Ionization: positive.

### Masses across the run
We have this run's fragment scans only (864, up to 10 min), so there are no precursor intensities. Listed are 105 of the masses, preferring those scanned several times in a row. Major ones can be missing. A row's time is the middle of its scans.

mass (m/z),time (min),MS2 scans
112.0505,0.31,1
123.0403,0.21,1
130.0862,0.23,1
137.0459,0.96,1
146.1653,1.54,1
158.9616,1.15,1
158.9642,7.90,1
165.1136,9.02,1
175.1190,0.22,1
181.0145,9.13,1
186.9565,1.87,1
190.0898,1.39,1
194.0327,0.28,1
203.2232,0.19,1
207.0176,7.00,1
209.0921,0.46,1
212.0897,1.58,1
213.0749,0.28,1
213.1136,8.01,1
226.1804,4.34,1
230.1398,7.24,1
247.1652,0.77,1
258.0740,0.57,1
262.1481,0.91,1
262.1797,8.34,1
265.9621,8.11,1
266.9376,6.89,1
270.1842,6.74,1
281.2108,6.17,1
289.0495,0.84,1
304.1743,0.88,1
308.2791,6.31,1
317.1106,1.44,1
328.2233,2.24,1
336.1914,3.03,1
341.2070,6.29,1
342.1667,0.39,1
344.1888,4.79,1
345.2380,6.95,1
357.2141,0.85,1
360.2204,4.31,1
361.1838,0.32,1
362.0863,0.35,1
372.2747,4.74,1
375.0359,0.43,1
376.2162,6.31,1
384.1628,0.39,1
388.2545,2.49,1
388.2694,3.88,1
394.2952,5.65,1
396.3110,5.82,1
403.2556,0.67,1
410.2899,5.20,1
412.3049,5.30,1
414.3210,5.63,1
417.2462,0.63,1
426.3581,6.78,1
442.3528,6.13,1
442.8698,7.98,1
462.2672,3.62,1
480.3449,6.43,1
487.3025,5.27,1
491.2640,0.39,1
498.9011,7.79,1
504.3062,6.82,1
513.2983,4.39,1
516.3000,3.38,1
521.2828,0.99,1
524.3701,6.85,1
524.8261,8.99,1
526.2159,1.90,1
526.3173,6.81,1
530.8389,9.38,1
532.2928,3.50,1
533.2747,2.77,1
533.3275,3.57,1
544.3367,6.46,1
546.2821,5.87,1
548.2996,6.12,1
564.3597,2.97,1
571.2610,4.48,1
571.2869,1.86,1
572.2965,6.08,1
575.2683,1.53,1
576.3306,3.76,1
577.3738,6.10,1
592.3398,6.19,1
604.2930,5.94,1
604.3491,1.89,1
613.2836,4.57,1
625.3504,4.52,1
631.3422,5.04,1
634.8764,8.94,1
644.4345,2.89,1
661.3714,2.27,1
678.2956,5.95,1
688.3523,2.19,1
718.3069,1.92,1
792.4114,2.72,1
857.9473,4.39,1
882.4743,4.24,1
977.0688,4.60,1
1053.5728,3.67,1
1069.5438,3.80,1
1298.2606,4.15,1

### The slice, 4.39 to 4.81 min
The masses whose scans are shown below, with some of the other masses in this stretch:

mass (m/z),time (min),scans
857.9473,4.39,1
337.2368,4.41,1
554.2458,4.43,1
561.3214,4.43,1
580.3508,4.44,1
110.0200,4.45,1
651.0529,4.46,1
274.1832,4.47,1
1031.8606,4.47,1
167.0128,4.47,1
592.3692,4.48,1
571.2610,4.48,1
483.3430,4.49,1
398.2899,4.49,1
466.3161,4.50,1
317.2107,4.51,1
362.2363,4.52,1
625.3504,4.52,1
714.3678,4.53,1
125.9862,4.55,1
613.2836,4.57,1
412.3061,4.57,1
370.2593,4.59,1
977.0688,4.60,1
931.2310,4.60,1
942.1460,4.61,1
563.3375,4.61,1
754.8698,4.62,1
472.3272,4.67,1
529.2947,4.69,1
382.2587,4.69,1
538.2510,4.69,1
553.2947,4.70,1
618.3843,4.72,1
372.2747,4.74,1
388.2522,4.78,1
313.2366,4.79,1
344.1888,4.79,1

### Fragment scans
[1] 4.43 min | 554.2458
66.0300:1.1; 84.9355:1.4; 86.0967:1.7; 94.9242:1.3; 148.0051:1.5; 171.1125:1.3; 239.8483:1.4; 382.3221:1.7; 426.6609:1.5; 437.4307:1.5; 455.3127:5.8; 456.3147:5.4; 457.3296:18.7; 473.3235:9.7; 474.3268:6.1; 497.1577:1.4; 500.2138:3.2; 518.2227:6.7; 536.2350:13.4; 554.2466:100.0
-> Mass differences fit H2O to 536.2350, 3 H2O to 500.2138. Small ions: 86.0967 C5H12N+.

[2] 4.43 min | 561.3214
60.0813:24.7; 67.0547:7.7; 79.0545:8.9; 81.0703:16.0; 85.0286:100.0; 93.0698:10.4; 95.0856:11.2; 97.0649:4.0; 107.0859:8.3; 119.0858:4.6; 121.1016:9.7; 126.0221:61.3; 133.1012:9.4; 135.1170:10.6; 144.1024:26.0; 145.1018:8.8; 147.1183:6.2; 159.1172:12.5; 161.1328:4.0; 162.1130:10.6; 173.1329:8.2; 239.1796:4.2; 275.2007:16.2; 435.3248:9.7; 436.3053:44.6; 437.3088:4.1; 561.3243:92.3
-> Small ions: 173.1329 C13H17+, 162.1130 C7H16NO3+, 159.1172 C12H15+, 145.1018 C11H13+, 144.1024 C7H14NO2+, 135.1170 C10H15+, 133.1012 C10H13+, 121.1016 C9H13+, 107.0859 C8H11+, 95.0856 C7H11+, 93.0698 C7H9+, 85.0286 C4H5O2+, 81.0703 C6H9+, 79.0545 C6H7+, 67.0547 C5H7+, 60.0813 C3H10N+. Commonly read as 85.0286 (the acylcarnitine marker), though other structures fit.

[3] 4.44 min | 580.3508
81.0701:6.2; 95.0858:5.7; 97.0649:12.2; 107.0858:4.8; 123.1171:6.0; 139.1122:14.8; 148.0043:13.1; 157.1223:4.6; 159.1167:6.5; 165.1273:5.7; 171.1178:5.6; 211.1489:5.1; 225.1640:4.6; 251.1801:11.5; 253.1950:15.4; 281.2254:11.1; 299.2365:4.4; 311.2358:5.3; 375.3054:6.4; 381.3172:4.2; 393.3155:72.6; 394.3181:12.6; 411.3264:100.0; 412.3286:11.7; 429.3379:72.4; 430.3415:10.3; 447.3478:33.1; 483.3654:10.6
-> Small ions: 171.1178 C13H15+, 159.1167 C12H15+, 139.1122 C9H15O+, 123.1171 C9H15+, 97.0649 C6H9O+, 95.0858 C7H11+, 81.0701 C6H9+.

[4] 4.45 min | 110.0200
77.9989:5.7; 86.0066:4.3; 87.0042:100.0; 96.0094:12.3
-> Reads as inorganic or metal-containing ion. A better scan would help confirm this. Confidence 0.90.

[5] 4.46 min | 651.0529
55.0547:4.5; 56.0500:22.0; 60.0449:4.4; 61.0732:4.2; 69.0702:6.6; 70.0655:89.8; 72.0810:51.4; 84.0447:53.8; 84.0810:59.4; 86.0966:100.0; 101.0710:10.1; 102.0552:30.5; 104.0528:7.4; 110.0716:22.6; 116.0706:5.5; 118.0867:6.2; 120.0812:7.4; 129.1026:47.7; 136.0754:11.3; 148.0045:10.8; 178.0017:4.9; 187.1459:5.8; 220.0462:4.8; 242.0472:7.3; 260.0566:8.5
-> Small ions: 129.1026 C6H13N2O+, 120.0812 C8H10N+, 118.0867 C5H12NO2+, 116.0706 C5H10NO2+, 110.0716 C5H8N3+, 102.0552 C4H8NO2+, 101.0710 C4H9N2O+, 86.0966 C5H12N+, 84.0810 C5H10N+, 84.0447 C4H6NO+, 72.0810 C4H10N+, 70.0655 C4H8N+, 69.0702 C5H9+, 56.0500 C3H6N+. Commonly read as 110.0716 (histidine immonium), 86.0966 (leucine or isoleucine immonium), 84.0810 (lysine or pipecolate immonium), though other structures fit.

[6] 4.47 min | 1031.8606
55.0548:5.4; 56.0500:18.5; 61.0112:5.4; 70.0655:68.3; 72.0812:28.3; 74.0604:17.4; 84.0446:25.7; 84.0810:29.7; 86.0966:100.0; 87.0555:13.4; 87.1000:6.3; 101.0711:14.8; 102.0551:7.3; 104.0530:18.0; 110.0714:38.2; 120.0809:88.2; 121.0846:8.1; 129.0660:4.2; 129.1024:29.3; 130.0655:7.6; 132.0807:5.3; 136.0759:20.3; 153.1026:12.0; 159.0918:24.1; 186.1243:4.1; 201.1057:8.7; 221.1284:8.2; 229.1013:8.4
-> Small ions: 159.0918 C10H11N2+, 153.1026 C8H13N2O+, 136.0759 C8H10NO+, 132.0807 C9H10N+, 130.0655 C9H8N+, 129.1024 C6H13N2O+, 120.0809 C8H10N+, 110.0714 C5H8N3+, 102.0551 C4H8NO2+, 101.0711 C4H9N2O+, 87.0555 C3H7N2O+, 86.0966 C5H12N+, 84.0810 C5H10N+, 84.0446 C4H6NO+, 74.0604 C3H8NO+, 72.0812 C4H10N+, 70.0655 C4H8N+, 56.0500 C3H6N+, 55.0548 C4H7+. Commonly read as 159.0918 (tryptophan immonium), 136.0759 (tyrosine immonium), 120.0809 (phenylalanine immonium), though other structures fit.

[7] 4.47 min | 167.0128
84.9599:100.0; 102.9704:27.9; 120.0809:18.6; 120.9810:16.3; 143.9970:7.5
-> Probably not a sample metabolite as such: calcium adduct ion, CaC5H7N2O2+. Confidence 0.86.

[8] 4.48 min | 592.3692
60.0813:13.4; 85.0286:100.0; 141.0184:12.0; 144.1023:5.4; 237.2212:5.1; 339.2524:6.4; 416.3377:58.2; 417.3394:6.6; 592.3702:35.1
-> Ion C29H54NO11+, likely [M+H]+ of C29H53NO11; structure open. Confidence 0.84. Likely class: Fatty Acyls.
Assigned peaks:
592.3702: precursor
416.3377: C23H46NO5+ (loss of C6H8O6)
339.2524: C20H35O4+
237.2212: C16H29O+
144.1023: C7H14NO2+
141.0184: C6H5O4+
85.0286: C4H5O2+
60.0813: C3H10N+
Ranked candidates for C29H53NO11 [M+H]+:
0.17 C[N+](C)(C)CC(CC(=O)[O-])OC(=O)CCCCCCCCCCCCCCCOC1OC(C(=O)O)C(O)C(O)C1O (in silico)
0.83 not listed

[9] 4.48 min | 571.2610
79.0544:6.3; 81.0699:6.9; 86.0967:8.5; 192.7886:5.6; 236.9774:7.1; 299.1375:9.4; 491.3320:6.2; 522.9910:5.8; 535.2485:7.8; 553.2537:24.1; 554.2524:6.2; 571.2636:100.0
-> Small ions: 86.0967 C5H12N+, 81.0699 C6H9+, 79.0544 C6H7+. Commonly read as 86.0967 (leucine or isoleucine immonium), though other structures fit.

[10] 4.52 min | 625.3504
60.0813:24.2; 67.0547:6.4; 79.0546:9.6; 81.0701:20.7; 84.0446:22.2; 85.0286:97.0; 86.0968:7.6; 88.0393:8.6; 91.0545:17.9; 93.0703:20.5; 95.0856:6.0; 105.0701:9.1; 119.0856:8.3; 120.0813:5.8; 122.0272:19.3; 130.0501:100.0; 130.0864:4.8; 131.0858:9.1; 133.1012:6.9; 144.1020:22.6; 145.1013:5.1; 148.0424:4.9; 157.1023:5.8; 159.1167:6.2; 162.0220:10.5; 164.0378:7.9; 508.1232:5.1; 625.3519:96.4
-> Small ions: 159.1167 C12H15+, 145.1013 C11H13+, 144.1020 C7H14NO2+, 133.1012 C10H13+, 131.0858 C10H11+, 130.0501 C5H8NO3+, 120.0813 C8H10N+, 119.0856 C9H11+, 105.0701 C8H9+, 95.0856 C7H11+, 93.0703 C7H9+, 91.0545 C7H7+, 88.0393 C3H6NO2+, 86.0968 C5H12N+, 85.0286 C4H5O2+, 84.0446 C4H6NO+, 81.0701 C6H9+, 79.0546 C6H7+, 67.0547 C5H7+, 60.0813 C3H10N+. Commonly read as 91.0545 (benzyl or tropylium), 85.0286 (the acylcarnitine marker), 84.0446 (glutamate or glutamine fragment), though other structures fit.

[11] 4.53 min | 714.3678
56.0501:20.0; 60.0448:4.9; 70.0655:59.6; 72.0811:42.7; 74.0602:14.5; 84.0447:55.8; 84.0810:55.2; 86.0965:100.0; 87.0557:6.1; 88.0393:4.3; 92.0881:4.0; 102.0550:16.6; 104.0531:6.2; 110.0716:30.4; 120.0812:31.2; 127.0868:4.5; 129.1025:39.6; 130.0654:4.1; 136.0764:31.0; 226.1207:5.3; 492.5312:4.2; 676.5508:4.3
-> Small ions: 136.0764 C8H10NO+, 129.1025 C6H13N2O+, 120.0812 C8H10N+, 110.0716 C5H8N3+, 102.0550 C4H8NO2+, 87.0557 C3H7N2O+, 86.0965 C5H12N+, 84.0810 C5H10N+, 84.0447 C4H6NO+, 74.0602 C3H8NO+, 72.0811 C4H10N+, 70.0655 C4H8N+, 56.0501 C3H6N+. Commonly read as 136.0764 (tyrosine immonium), 120.0812 (phenylalanine immonium), 110.0716 (histidine immonium), though other structures fit.

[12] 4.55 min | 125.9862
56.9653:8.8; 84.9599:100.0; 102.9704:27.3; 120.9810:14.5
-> Probably not a sample metabolite as such: calcium adduct ion, CaC3H4NO2+. Confidence 0.65.

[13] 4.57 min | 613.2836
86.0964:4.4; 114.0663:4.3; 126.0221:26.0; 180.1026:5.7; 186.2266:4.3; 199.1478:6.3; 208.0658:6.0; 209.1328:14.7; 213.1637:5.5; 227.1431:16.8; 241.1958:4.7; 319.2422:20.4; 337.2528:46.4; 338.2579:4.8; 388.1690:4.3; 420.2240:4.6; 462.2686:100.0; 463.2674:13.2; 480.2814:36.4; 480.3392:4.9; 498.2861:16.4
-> [M+NH4]+ of C26H45NO10S2; a weak lead is 3-Sulfocholyltaurine, CC(CCC(=O)NCCS(=O)(=O)O)C1CCC2C3C(O)CC4CC(OS(=O)(=O)O)CCC4(C)C3CC(O)C12C or something close to it. Confidence 0.52. Likely class: Steroids and steroid derivatives.
Assigned peaks:
462.2686: C22H40NO9+ (loss of C4H9NOS2)
241.1958: C18H25+
227.1431: C16H19O+
213.1637: C16H21+
199.1478: C15H19+
180.1026: C10H14NO2+
126.0221: C2H8NO3S+
86.0964: C5H12N+
Ranked candidates for C26H45NO10S2 [M+NH4]+:
0.28 3-Sulfocholyltaurine, CC(CCC(=O)NCCS(=O)(=O)O)C1CCC2C3C(O)CC4CC(OS(=O)(=O)O)CCC4(C)C3CC(O)C12C
0.14 CC(CCC(=O)NCCS(=O)(=O)O)C1CCC2C3C(OS(=O)(=O)O)CC4CC(O)CCC4(C)C3CC(O)C12C
0.03 CC(CCC(=O)NCCS(=O)(=O)O)C1CCC2C3C(O)CC4CC(O)CCC4(C)C3CC(OS(=O)(=O)O)C12C (in silico)
0.55 not listed

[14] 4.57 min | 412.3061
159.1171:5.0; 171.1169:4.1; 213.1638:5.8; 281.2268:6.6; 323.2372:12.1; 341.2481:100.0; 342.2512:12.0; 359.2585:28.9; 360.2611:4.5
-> [M+NH4]+ of C23H38O5; best candidate, uncertain: Norcholic acid, CC(CC(=O)O)C1CCC2C3C(O)CC4CC(O)CCC4(C)C3CC(O)C12C. Confidence 0.53. Likely class: Steroids and steroid derivatives.
Assigned peaks:
359.2585: C23H35O3+ (loss of 2 H2O + NH3)
341.2481: C23H33O2+
323.2372: C23H31O+
281.2268: C21H29+
213.1638: C16H21+
171.1169: C13H15+
159.1171: C12H15+
Ranked candidates for C23H38O5 [M+NH4]+:
0.53 Norcholic acid, CC(CC(=O)O)C1CCC2C3C(O)CC4CC(O)CCC4(C)C3CC(O)C12C
0.08 CC(CCC(=O)O)C1CCC2C1C(O)CC1C2C(O)CC2CC(O)CCC21C
0.05 CC(CCC(=O)O)C1CCC2C3C(O)CC4CC(O)CCC4C3CC(O)C12C
0.04 Noravicholic acid, CC(CC(=O)O)C1C(O)CC2C3C(O)CC4CC(O)CCC4(C)C3CCC21C
0.04 CC(CCC(=O)O)C1C(O)CC2C1CCC1C2C(O)CC2CC(O)CCC21C
0.26 not listed

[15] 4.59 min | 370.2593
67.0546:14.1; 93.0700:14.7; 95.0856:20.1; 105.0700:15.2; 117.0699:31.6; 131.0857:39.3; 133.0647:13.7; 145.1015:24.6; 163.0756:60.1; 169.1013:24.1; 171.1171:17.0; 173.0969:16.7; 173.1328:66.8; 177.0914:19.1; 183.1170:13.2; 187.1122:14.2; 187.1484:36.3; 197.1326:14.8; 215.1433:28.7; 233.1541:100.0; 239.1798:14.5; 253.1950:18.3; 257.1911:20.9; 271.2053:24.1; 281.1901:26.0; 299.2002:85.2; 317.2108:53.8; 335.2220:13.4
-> Composition C20H36NO5+; not identified further. Confidence 1.00.
Assigned peaks:
335.2220: C20H31O4+ (loss of H2O + NH3)
317.2108: C20H29O3+ (loss of 2 H2O + NH3)
299.2002: C20H27O2+
281.1901: C20H25O+
271.2053: C19H27O+
257.1911: C18H25O+
253.1950: C19H25+
239.1798: C18H23+
197.1326: C15H17+
187.1484: C14H19+
187.1122: C13H15O+
183.1170: C14H15+
177.0914: C11H13O2+
173.1328: C13H17+
173.0969: C12H13O+
171.1171: C13H15+
169.1013: C13H13+
163.0756: C10H11O2+
145.1015: C11H13+
133.0647: C9H9O+
131.0857: C10H11+
117.0699: C9H9+
105.0700: C8H9+
95.0856: C7H11+
93.0700: C7H9+
67.0546: C5H7+

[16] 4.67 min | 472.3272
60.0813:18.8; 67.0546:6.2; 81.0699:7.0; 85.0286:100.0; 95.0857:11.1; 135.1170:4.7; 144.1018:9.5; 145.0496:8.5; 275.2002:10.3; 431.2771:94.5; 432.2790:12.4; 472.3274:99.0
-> Tentatively the lipid CAR 18:2;O3 (C25H45NO7, [M+H]+). Confidence 0.73.
Assigned peaks:
472.3274: precursor
145.0496: C6H9O4+
144.1018: C7H14NO2+
135.1170: C10H15+
95.0857: C7H11+
85.0286: C4H5O2+
81.0699: C6H9+
67.0546: C5H7+
60.0813: C3H10N+

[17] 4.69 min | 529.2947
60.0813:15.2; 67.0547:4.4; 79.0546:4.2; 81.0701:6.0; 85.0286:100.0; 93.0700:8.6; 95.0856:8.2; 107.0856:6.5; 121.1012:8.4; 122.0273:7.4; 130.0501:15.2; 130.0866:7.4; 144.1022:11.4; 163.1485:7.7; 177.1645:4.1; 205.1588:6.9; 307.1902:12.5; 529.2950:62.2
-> Formula candidates: C26H45N2O7S+ 0.61. If C26H45N2O7S+: fragments: 307.1902 C18H27O4+, 205.1588 C14H21O+, 177.1645 C13H21+, 163.1485 C12H19+, 144.1022 C7H14NO2+, 130.0866 C6H12NO2+, 130.0501 C5H8NO3+, 122.0273 C3H8NO2S+, 121.1012 C9H13+, 107.0856 C8H11+, 95.0856 C7H11+, 93.0700 C7H9+, 85.0286 C4H5O2+, 81.0701 C6H9+, 79.0546 C6H7+, 67.0547 C5H7+, 60.0813 C3H10N+.

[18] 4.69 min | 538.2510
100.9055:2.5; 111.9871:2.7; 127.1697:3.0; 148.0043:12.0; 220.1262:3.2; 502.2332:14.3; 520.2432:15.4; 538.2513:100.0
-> Tentative composition C30H34F2N3O4+. A better scan would help confirm this. Confidence 0.70.
Assigned peaks:
538.2513: precursor
520.2432: C30H32F2N3O3+ (loss of H2O)
220.1262: C9H16F2N3O+
148.0043: C4H3FNO4+
Ranked candidates for C30H33F2N3O4 [M+H]+:
0.07 CC(C)(O)c1ccc(CN2CCC(c3ccc4ncc(C5CCC(=O)NC5=O)cc4c3F)C(C)(O)C2)cc1F
0.04 Cc1cccc(C(F)F)c1Oc1ccc(C(C)(C)O)cc1-c1cn(C)c(=O)c2[nH]c(C(=O)NC(C)(C)C)cc12
0.89 not listed

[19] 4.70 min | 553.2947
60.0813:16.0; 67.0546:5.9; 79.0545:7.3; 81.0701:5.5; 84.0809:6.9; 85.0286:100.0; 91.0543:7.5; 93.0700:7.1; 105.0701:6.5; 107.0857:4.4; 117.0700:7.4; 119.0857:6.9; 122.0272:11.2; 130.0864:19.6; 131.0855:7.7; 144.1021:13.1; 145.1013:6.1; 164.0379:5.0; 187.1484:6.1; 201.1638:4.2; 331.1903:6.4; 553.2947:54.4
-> Formula candidates: C28H45N2O7S+ 0.43. Small ions: 145.1013 C11H13+, 144.1021 C7H14NO2+, 131.0855 C10H11+, 130.0864 C6H12NO2+, 119.0857 C9H11+, 117.0700 C9H9+, 105.0701 C8H9+, 93.0700 C7H9+, 91.0543 C7H7+, 85.0286 C4H5O2+, 84.0809 C5H10N+, 81.0701 C6H9+, 79.0545 C6H7+, 67.0546 C5H7+, 60.0813 C3H10N+. Commonly read as 85.0286 (the acylcarnitine marker), though other structures fit.

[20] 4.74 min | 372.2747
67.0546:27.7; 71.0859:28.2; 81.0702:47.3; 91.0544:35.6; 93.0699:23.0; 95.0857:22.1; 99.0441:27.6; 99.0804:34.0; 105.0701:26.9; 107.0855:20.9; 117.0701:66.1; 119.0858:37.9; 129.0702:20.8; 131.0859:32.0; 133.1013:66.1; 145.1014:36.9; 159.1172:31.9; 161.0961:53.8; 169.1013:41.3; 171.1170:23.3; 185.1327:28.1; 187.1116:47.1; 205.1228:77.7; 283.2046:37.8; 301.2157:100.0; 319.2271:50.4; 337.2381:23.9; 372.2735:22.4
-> [M+NH4]+ of C20H34O5; best candidate, uncertain: 13,14-dihydro-15-keto-PGF2alpha (LMFA03010027), CCCCCC(=O)CCC1C(O)CC(O)C1CC=CCCCC(=O)O. Confidence 0.57. Likely class: Fatty Acyls.
Assigned peaks:
372.2735: precursor
337.2381: C20H33O4+ (loss of H2O + NH3)
319.2271: C20H31O3+ (loss of 2 H2O + NH3)
301.2157: C20H29O2+
283.2046: C20H27O+
187.1116: C13H15O+
185.1327: C14H17+
171.1170: C13H15+
169.1013: C13H13+
161.0961: C11H13O+
159.1172: C12H15+
145.1014: C11H13+
133.1013: C10H13+
131.0859: C10H11+
129.0702: C10H9+
119.0858: C9H11+
117.0701: C9H9+
107.0855: C8H11+
105.0701: C8H9+
99.0804: C6H11O+
99.0441: C5H7O2+
95.0857: C7H11+
93.0699: C7H9+
91.0544: C7H7+
81.0702: C6H9+
71.0859: C5H11+
67.0546: C5H7+
Ranked candidates for C20H34O5 [M+NH4]+:
0.57 13,14-dihydro-15-keto-PGF2alpha (LMFA03010027), CCCCCC(=O)CCC1C(O)CC(O)C1CC=CCCCC(=O)O
0.43 not listed

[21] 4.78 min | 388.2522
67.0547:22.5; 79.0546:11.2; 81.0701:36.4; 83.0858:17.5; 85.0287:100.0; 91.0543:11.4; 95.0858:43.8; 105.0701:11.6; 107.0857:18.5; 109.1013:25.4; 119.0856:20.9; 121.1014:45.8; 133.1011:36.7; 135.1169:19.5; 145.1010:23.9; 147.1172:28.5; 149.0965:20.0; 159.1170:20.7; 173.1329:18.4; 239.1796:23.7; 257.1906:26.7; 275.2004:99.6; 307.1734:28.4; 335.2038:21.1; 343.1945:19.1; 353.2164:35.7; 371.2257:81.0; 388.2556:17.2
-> Tentative composition C20H38NO4S+. A better scan would help confirm this. Confidence 0.77.
Assigned peaks:
388.2556: precursor
371.2257: C20H35O4S+ (loss of NH3)
353.2164: C20H33O3S+ (loss of H2O + NH3)
343.1945: C18H31O4S+ (loss of C2H7N)
335.2038: C20H31O2S+ (loss of 2 H2O + NH3)
307.1734: C18H27O2S+
275.2004: C18H27O2+
257.1906: C18H25O+
239.1796: C18H23+
173.1329: C13H17+
159.1170: C12H15+
149.0965: C10H13O+
147.1172: C11H15+
145.1010: C11H13+
135.1169: C10H15+
133.1011: C10H13+
121.1014: C9H13+
119.0856: C9H11+
109.1013: C8H13+
107.0857: C8H11+
105.0701: C8H9+
95.0858: C7H11+
91.0543: C7H7+
85.0287: C4H5O2+
83.0858: C6H11+
81.0701: C6H9+
79.0546: C6H7+
67.0547: C5H7+

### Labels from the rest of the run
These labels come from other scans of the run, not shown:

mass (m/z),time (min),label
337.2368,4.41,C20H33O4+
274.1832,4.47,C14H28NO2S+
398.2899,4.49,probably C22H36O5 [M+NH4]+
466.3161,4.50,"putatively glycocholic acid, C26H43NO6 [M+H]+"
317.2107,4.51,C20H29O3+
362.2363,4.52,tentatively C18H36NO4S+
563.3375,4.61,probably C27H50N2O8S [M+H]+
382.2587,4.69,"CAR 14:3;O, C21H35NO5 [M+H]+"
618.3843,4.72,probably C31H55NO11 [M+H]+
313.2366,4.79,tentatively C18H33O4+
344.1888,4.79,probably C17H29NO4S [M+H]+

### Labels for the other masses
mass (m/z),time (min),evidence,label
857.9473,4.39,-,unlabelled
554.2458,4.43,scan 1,unlabelled
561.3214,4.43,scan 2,unlabelled
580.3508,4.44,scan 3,unlabelled
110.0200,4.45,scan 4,probably an inorganic or metal-containing ion
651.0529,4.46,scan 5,unlabelled
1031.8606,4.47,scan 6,unlabelled
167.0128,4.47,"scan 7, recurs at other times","probably a calcium adduct ion (perhaps background, or a peak's tail)"
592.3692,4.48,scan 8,probably C29H53NO11 [M+H]+
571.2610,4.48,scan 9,unlabelled
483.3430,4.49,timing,probably [M+NH4]+ of the molecule that gives 466.3161 (putatively glycocholic acid)
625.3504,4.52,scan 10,unlabelled
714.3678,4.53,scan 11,unlabelled
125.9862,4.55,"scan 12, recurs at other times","probably a calcium adduct ion (perhaps background, or a peak's tail)"
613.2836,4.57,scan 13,"tentatively 3-Sulfocholyltaurine or an isomer, C26H45NO10S2 [M+NH4]+"
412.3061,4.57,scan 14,"tentatively Norcholic acid, C23H38O5 [M+NH4]+"
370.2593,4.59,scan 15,C20H36NO5+
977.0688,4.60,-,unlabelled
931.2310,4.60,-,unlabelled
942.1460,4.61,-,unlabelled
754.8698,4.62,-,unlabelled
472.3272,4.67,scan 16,"tentatively CAR 18:2;O3, C25H45NO7 [M+H]+"
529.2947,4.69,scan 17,unlabelled
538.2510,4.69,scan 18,tentatively C30H34F2N3O4+
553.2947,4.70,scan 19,unlabelled
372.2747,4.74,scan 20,"tentatively 13,14-dihydro-15-keto-PGF2alpha (LMFA03010027), C20H34O5 [M+NH4]+"
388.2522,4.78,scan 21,tentatively C20H38NO4S+

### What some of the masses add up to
- At 4.50 min, 2 masses probably come from one molecule, putatively glycocholic acid (C26H43NO6): 466.3161 [M+H]+ and 483.3430 [M+NH4]+.